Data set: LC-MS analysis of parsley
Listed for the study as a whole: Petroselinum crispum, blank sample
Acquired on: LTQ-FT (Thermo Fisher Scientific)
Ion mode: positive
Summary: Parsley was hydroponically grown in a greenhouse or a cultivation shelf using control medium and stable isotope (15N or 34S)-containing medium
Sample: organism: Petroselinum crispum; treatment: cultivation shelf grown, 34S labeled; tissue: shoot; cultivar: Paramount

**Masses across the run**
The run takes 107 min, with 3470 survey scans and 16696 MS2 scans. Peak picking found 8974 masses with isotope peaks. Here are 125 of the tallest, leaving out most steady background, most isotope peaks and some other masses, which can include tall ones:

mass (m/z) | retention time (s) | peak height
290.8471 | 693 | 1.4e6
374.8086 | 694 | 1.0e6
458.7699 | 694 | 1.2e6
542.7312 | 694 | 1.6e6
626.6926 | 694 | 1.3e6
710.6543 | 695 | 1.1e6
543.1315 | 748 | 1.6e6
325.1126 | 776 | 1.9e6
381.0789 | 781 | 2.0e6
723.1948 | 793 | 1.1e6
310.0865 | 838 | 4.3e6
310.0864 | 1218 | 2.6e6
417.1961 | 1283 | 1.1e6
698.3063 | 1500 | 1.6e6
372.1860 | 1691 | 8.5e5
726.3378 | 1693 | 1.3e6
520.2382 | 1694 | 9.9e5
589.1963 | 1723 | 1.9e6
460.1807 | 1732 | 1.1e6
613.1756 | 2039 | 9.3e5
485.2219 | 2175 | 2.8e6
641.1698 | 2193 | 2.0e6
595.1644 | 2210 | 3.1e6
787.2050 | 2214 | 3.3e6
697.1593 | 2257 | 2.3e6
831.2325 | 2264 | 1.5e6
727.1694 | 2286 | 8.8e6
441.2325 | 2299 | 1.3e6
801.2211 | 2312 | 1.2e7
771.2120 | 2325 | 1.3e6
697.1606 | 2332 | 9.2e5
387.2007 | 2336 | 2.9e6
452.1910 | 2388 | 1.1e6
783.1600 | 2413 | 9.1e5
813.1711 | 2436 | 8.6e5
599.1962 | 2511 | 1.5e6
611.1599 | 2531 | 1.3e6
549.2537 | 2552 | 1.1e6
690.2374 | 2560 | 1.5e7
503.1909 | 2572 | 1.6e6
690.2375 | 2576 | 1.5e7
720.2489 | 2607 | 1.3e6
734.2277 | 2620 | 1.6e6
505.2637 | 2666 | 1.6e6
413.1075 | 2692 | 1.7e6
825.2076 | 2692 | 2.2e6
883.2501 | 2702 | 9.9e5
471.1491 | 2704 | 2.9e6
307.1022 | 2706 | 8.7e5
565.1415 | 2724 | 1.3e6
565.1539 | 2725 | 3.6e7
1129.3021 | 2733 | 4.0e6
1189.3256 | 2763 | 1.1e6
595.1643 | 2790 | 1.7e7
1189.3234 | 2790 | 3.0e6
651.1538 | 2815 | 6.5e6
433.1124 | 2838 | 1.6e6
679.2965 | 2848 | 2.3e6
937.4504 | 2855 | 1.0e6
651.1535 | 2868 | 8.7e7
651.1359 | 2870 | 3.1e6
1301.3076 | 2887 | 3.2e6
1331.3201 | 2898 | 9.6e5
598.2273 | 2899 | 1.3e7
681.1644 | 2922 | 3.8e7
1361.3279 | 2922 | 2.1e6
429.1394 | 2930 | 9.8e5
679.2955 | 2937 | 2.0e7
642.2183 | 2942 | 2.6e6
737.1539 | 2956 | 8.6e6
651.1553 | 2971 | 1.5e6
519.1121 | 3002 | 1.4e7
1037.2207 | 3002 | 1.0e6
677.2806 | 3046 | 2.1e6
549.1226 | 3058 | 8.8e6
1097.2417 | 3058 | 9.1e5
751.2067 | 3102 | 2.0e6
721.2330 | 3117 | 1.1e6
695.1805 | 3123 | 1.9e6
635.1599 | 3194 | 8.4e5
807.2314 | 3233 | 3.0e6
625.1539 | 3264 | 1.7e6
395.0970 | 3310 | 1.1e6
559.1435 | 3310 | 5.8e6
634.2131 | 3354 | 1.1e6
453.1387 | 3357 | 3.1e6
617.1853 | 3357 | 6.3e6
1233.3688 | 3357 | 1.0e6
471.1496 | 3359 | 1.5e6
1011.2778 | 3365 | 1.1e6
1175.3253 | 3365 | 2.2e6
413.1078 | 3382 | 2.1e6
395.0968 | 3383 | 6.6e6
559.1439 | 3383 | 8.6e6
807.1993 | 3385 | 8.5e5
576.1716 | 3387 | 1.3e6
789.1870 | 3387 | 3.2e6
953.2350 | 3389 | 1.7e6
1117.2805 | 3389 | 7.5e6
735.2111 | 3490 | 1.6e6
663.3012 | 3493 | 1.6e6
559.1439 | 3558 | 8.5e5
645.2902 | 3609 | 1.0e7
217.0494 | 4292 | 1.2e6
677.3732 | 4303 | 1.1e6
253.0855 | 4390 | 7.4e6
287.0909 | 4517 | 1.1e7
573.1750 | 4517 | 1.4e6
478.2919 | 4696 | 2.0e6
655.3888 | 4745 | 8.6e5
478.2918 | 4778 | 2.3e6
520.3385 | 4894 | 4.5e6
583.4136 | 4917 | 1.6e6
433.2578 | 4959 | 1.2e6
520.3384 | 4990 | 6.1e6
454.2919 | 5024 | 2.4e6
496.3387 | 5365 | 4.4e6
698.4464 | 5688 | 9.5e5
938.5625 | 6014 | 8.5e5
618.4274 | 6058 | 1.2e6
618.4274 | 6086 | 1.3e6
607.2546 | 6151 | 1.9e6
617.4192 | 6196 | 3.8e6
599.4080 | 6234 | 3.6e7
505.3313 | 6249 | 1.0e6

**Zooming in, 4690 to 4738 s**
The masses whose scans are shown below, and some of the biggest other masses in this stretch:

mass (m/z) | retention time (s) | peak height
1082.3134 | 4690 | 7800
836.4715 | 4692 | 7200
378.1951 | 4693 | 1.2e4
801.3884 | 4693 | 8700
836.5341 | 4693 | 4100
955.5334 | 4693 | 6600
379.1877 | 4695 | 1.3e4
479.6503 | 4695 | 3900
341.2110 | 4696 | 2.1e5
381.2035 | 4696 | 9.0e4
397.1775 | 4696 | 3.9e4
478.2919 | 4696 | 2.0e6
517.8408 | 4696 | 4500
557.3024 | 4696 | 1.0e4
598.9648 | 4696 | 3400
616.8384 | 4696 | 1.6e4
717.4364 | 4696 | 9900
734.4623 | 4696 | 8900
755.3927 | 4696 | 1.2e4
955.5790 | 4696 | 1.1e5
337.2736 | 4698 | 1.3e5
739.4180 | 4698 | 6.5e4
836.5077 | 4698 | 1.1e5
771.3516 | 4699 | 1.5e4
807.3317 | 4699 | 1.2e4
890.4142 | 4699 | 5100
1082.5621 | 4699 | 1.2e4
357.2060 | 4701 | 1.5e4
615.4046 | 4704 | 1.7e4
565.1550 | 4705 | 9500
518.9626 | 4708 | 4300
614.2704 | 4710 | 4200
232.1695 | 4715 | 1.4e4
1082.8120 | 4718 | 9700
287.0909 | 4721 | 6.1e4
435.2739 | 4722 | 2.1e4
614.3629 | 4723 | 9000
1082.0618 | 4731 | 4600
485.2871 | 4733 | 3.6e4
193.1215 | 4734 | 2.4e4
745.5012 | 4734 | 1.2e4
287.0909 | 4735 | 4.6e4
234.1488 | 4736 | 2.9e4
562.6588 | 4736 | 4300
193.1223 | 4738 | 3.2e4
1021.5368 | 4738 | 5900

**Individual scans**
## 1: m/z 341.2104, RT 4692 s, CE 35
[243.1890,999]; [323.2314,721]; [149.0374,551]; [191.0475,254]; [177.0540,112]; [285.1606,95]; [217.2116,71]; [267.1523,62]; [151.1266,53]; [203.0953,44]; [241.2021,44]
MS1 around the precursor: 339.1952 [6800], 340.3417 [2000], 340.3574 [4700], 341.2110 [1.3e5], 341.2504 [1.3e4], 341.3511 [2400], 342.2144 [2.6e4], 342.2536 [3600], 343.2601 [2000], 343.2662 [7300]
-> Ion formula probably C22H29O3+. Another ion of the same compound would help confirm this. Much of the strong signal is not assigned to this ion.

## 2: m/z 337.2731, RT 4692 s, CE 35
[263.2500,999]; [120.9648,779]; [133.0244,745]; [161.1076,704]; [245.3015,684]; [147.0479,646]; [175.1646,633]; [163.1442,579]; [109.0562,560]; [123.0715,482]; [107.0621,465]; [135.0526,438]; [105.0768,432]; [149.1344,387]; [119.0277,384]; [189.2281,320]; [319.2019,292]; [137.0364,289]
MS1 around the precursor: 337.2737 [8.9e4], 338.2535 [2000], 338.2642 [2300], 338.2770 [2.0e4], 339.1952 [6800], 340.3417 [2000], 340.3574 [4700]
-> Ion formula probably C21H37O3+. A better scan would help confirm this. Much of the strong signal is not assigned to this ion.

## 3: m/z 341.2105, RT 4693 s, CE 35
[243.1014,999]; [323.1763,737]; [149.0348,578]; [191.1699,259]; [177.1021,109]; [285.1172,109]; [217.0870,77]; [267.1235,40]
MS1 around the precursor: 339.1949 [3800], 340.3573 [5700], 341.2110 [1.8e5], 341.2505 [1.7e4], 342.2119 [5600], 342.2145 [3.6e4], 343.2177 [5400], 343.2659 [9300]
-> Ion formula probably C22H29O3+. Much of the strong signal is not assigned to this ion.

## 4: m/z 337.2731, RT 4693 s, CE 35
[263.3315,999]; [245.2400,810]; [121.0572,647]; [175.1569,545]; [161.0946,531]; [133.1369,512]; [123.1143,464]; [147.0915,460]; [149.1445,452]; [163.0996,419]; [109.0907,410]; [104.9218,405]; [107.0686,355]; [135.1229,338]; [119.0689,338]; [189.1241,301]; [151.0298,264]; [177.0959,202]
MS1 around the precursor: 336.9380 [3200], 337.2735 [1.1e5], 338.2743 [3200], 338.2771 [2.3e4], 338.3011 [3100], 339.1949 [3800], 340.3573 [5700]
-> Ion formula probably C21H37O3+. A better scan would help confirm this. Much of the strong signal is not assigned to this ion.

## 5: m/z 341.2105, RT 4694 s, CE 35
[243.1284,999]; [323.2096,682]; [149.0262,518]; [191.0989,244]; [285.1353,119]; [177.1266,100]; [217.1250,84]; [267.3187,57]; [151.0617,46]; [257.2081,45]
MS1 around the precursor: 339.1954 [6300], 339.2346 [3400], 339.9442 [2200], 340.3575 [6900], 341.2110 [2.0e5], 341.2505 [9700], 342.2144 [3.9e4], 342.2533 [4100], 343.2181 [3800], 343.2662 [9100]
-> Ion formula probably C22H29O3+. Another ion of the same compound would help confirm this. Much of the strong signal is not assigned to this ion.

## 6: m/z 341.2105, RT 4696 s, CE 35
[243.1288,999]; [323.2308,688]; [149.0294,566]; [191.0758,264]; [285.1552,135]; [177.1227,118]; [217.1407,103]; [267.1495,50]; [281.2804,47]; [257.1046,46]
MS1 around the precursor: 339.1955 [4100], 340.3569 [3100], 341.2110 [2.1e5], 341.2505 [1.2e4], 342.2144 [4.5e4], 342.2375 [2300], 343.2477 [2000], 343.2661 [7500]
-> Ion formula probably C22H29O3+. Another ion of the same compound would help confirm this. Much of the strong signal is not assigned to this ion.

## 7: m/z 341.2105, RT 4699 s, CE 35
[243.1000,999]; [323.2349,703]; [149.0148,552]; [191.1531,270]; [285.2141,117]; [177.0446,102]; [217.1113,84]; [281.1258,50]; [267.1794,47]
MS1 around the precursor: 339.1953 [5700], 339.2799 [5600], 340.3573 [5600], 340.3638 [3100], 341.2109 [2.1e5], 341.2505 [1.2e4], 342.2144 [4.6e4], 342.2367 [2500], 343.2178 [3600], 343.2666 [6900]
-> Ion formula probably C22H29O3+. Another ion of the same compound would help confirm this. Much of the strong signal is not assigned to this ion.

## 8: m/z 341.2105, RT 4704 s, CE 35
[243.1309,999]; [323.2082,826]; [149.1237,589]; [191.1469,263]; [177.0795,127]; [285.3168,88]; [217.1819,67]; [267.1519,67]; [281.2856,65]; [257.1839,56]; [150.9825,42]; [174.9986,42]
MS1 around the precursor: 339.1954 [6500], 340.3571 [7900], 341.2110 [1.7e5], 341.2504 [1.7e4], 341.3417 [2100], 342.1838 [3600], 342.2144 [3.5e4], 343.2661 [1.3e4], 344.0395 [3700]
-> Ion formula probably C22H29O3+. Another ion of the same compound would help confirm this. Much of the strong signal is not assigned to this ion.

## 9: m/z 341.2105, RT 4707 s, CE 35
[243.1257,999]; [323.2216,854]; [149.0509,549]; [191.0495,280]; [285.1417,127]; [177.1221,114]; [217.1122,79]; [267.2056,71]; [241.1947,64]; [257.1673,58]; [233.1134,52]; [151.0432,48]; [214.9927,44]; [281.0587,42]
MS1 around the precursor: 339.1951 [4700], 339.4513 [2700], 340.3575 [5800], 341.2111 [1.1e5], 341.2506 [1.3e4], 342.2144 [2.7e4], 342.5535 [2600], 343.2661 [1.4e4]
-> Ion formula probably C22H29O3+. Another ion of the same compound would help confirm this. Much of the strong signal is not assigned to this ion.

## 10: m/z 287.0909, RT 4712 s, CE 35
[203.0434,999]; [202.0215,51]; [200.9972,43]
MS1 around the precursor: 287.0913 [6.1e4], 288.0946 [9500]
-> Ion formula probably C16H15O5+. A better scan would help confirm this. Much of the strong signal is not assigned to this ion.

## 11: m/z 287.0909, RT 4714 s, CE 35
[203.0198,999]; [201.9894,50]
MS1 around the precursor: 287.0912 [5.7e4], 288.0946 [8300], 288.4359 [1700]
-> Ion formula probably C16H15O5+. A better scan would help confirm this. Much of the strong signal is not assigned to this ion.

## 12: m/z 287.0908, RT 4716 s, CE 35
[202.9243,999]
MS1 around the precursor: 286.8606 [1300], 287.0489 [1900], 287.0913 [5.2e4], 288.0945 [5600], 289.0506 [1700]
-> Ion formula probably C16H15O5+. A better scan would help confirm this. Much of the strong signal is not assigned to this ion.

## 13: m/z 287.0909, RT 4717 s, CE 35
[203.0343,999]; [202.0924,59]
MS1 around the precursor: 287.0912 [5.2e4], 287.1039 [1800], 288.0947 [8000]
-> Ion formula probably C16H15O5+. Class: Coumarins and derivatives.
Structure candidates for C16H14O5 [M+H]+, most likely first: Oxypeucedanin, CC1(C)OC1COc1c2ccoc2cc2oc(=O)ccc12, p=26%; Pabulenol, C=C(C)C(O)COc1c2ccoc2cc2oc(=O)ccc12, p=4%; other, p=70%
Fragment ions: 203.0343 C11H7O4+ (C5H8O lost)

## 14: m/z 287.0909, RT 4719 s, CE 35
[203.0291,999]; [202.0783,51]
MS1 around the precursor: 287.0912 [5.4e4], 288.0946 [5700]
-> Ion formula probably C16H15O5+. A better scan would help confirm this. Much of the strong signal is not assigned to this ion.

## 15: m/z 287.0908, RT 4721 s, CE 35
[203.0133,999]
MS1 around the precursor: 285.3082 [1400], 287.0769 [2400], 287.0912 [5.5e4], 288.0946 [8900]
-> Ion formula probably C16H15O5+. A better scan would help confirm this.
Structure candidates for C16H14O5 [M+H]+, most likely first: Oxypeucedanin, CC1(C)OC1COc1c2ccoc2cc2oc(=O)ccc12, p=21%; Pabulenol, C=C(C)C(O)COc1c2ccoc2cc2oc(=O)ccc12, p=3%; other, p=76%

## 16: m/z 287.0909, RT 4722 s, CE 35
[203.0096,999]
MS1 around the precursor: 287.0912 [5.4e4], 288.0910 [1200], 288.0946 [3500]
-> Ion formula probably C16H15O5+. A better scan would help confirm this. Much of the strong signal is not assigned to this ion.

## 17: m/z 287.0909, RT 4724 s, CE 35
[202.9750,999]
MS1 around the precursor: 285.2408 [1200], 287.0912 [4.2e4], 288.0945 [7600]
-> Ion formula probably C16H15O5+. A better scan would help confirm this. Much of the strong signal is not assigned to this ion.

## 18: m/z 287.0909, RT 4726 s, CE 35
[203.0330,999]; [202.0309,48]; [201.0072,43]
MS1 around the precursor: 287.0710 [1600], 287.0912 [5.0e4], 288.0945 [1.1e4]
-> C16H15O5+; most likely C16H14O5 as [M+H]+. No structure assigned. Class: Coumarins and derivatives.
Structure candidates for C16H14O5 [M+H]+, most likely first: Oxypeucedanin, CC1(C)OC1COc1c2ccoc2cc2oc(=O)ccc12, p=31%; Heraclenin, CC1(C)OC1COc1c2occc2cc2ccc(=O)oc12, p=7%; Pabulenol, C=C(C)C(O)COc1c2ccoc2cc2oc(=O)ccc12, p=5%; other, p=57%
Fragment ions: 203.0330 C11H7O4+ (C5H8O lost)

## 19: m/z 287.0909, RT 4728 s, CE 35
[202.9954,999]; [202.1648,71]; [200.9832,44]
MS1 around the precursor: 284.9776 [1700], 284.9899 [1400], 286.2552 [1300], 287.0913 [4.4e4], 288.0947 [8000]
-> Ion formula probably C16H15O5+. A better scan would help confirm this. Much of the strong signal is not assigned to this ion.

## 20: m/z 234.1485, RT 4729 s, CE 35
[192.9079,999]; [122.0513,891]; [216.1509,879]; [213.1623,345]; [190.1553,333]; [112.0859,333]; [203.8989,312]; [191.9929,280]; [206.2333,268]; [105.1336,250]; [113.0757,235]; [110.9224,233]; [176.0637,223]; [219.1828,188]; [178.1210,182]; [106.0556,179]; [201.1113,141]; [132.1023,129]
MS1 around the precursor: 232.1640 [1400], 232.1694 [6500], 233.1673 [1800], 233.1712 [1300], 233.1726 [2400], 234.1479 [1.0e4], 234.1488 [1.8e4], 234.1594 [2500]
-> Ion formula probably C14H20NO2+. Much of the strong signal is not assigned to this ion.

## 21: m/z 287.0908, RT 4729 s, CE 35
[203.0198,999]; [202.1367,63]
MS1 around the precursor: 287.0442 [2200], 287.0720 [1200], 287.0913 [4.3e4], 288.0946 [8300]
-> Ion formula probably C16H15O5+. A better scan would help confirm this. Much of the strong signal is not assigned to this ion.

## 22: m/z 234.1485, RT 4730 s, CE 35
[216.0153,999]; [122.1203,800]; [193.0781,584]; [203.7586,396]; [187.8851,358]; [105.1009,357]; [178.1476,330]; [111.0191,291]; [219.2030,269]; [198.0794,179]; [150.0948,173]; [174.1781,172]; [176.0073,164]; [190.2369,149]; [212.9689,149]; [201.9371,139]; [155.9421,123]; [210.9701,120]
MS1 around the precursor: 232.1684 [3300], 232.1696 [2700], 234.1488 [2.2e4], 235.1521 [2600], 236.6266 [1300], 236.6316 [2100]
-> Ion formula probably C14H20NO2+. A better scan would help confirm this. Much of the strong signal is not assigned to this ion.

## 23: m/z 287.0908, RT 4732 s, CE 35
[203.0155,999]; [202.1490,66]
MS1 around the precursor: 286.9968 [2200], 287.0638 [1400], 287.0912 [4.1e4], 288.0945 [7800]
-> Ion formula probably C16H15O5+. A better scan would help confirm this. Much of the strong signal is not assigned to this ion.

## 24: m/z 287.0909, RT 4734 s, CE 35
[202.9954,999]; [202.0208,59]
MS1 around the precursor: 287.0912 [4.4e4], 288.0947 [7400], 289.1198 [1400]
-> Ion formula probably C16H15O5+. A better scan would help confirm this. Much of the strong signal is not assigned to this ion.

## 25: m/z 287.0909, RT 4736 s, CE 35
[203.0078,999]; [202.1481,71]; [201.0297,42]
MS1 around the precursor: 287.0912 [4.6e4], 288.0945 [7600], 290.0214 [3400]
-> Ion formula probably C16H15O5+. A better scan would help confirm this. Much of the strong signal is not assigned to this ion.

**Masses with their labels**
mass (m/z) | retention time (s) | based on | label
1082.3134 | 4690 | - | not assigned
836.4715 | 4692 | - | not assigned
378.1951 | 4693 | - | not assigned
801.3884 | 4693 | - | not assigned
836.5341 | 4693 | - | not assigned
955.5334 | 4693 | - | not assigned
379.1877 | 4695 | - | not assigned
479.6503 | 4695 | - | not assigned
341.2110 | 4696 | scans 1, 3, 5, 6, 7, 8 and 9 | tentatively C22H29O3+ (the spectrum may be mixed)
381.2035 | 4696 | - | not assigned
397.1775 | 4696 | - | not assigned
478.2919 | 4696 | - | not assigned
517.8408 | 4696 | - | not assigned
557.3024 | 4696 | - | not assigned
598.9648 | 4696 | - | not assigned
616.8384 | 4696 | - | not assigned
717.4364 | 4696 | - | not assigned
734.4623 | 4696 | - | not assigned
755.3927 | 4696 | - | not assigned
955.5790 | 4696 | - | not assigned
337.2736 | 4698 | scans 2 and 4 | tentatively C21H37O3+ (the spectrum may be mixed)
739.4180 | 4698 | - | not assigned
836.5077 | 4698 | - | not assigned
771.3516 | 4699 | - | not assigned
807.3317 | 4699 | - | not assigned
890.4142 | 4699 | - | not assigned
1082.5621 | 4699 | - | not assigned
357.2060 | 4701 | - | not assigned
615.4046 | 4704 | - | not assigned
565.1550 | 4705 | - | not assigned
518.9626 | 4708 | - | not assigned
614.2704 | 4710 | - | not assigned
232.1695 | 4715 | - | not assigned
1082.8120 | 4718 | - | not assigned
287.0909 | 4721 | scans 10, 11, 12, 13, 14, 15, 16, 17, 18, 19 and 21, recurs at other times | probably C16H14O5 [M+H]+ (perhaps background, or a peak's tail)
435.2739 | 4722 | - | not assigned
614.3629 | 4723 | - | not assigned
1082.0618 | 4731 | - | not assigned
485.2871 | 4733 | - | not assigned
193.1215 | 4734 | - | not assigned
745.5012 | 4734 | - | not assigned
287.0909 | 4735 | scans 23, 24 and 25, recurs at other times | tentatively C16H15O5+ (the spectrum may be mixed) (perhaps background, or a peak's tail)
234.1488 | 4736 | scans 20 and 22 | tentatively C14H20NO2+ (the spectrum may be mixed)
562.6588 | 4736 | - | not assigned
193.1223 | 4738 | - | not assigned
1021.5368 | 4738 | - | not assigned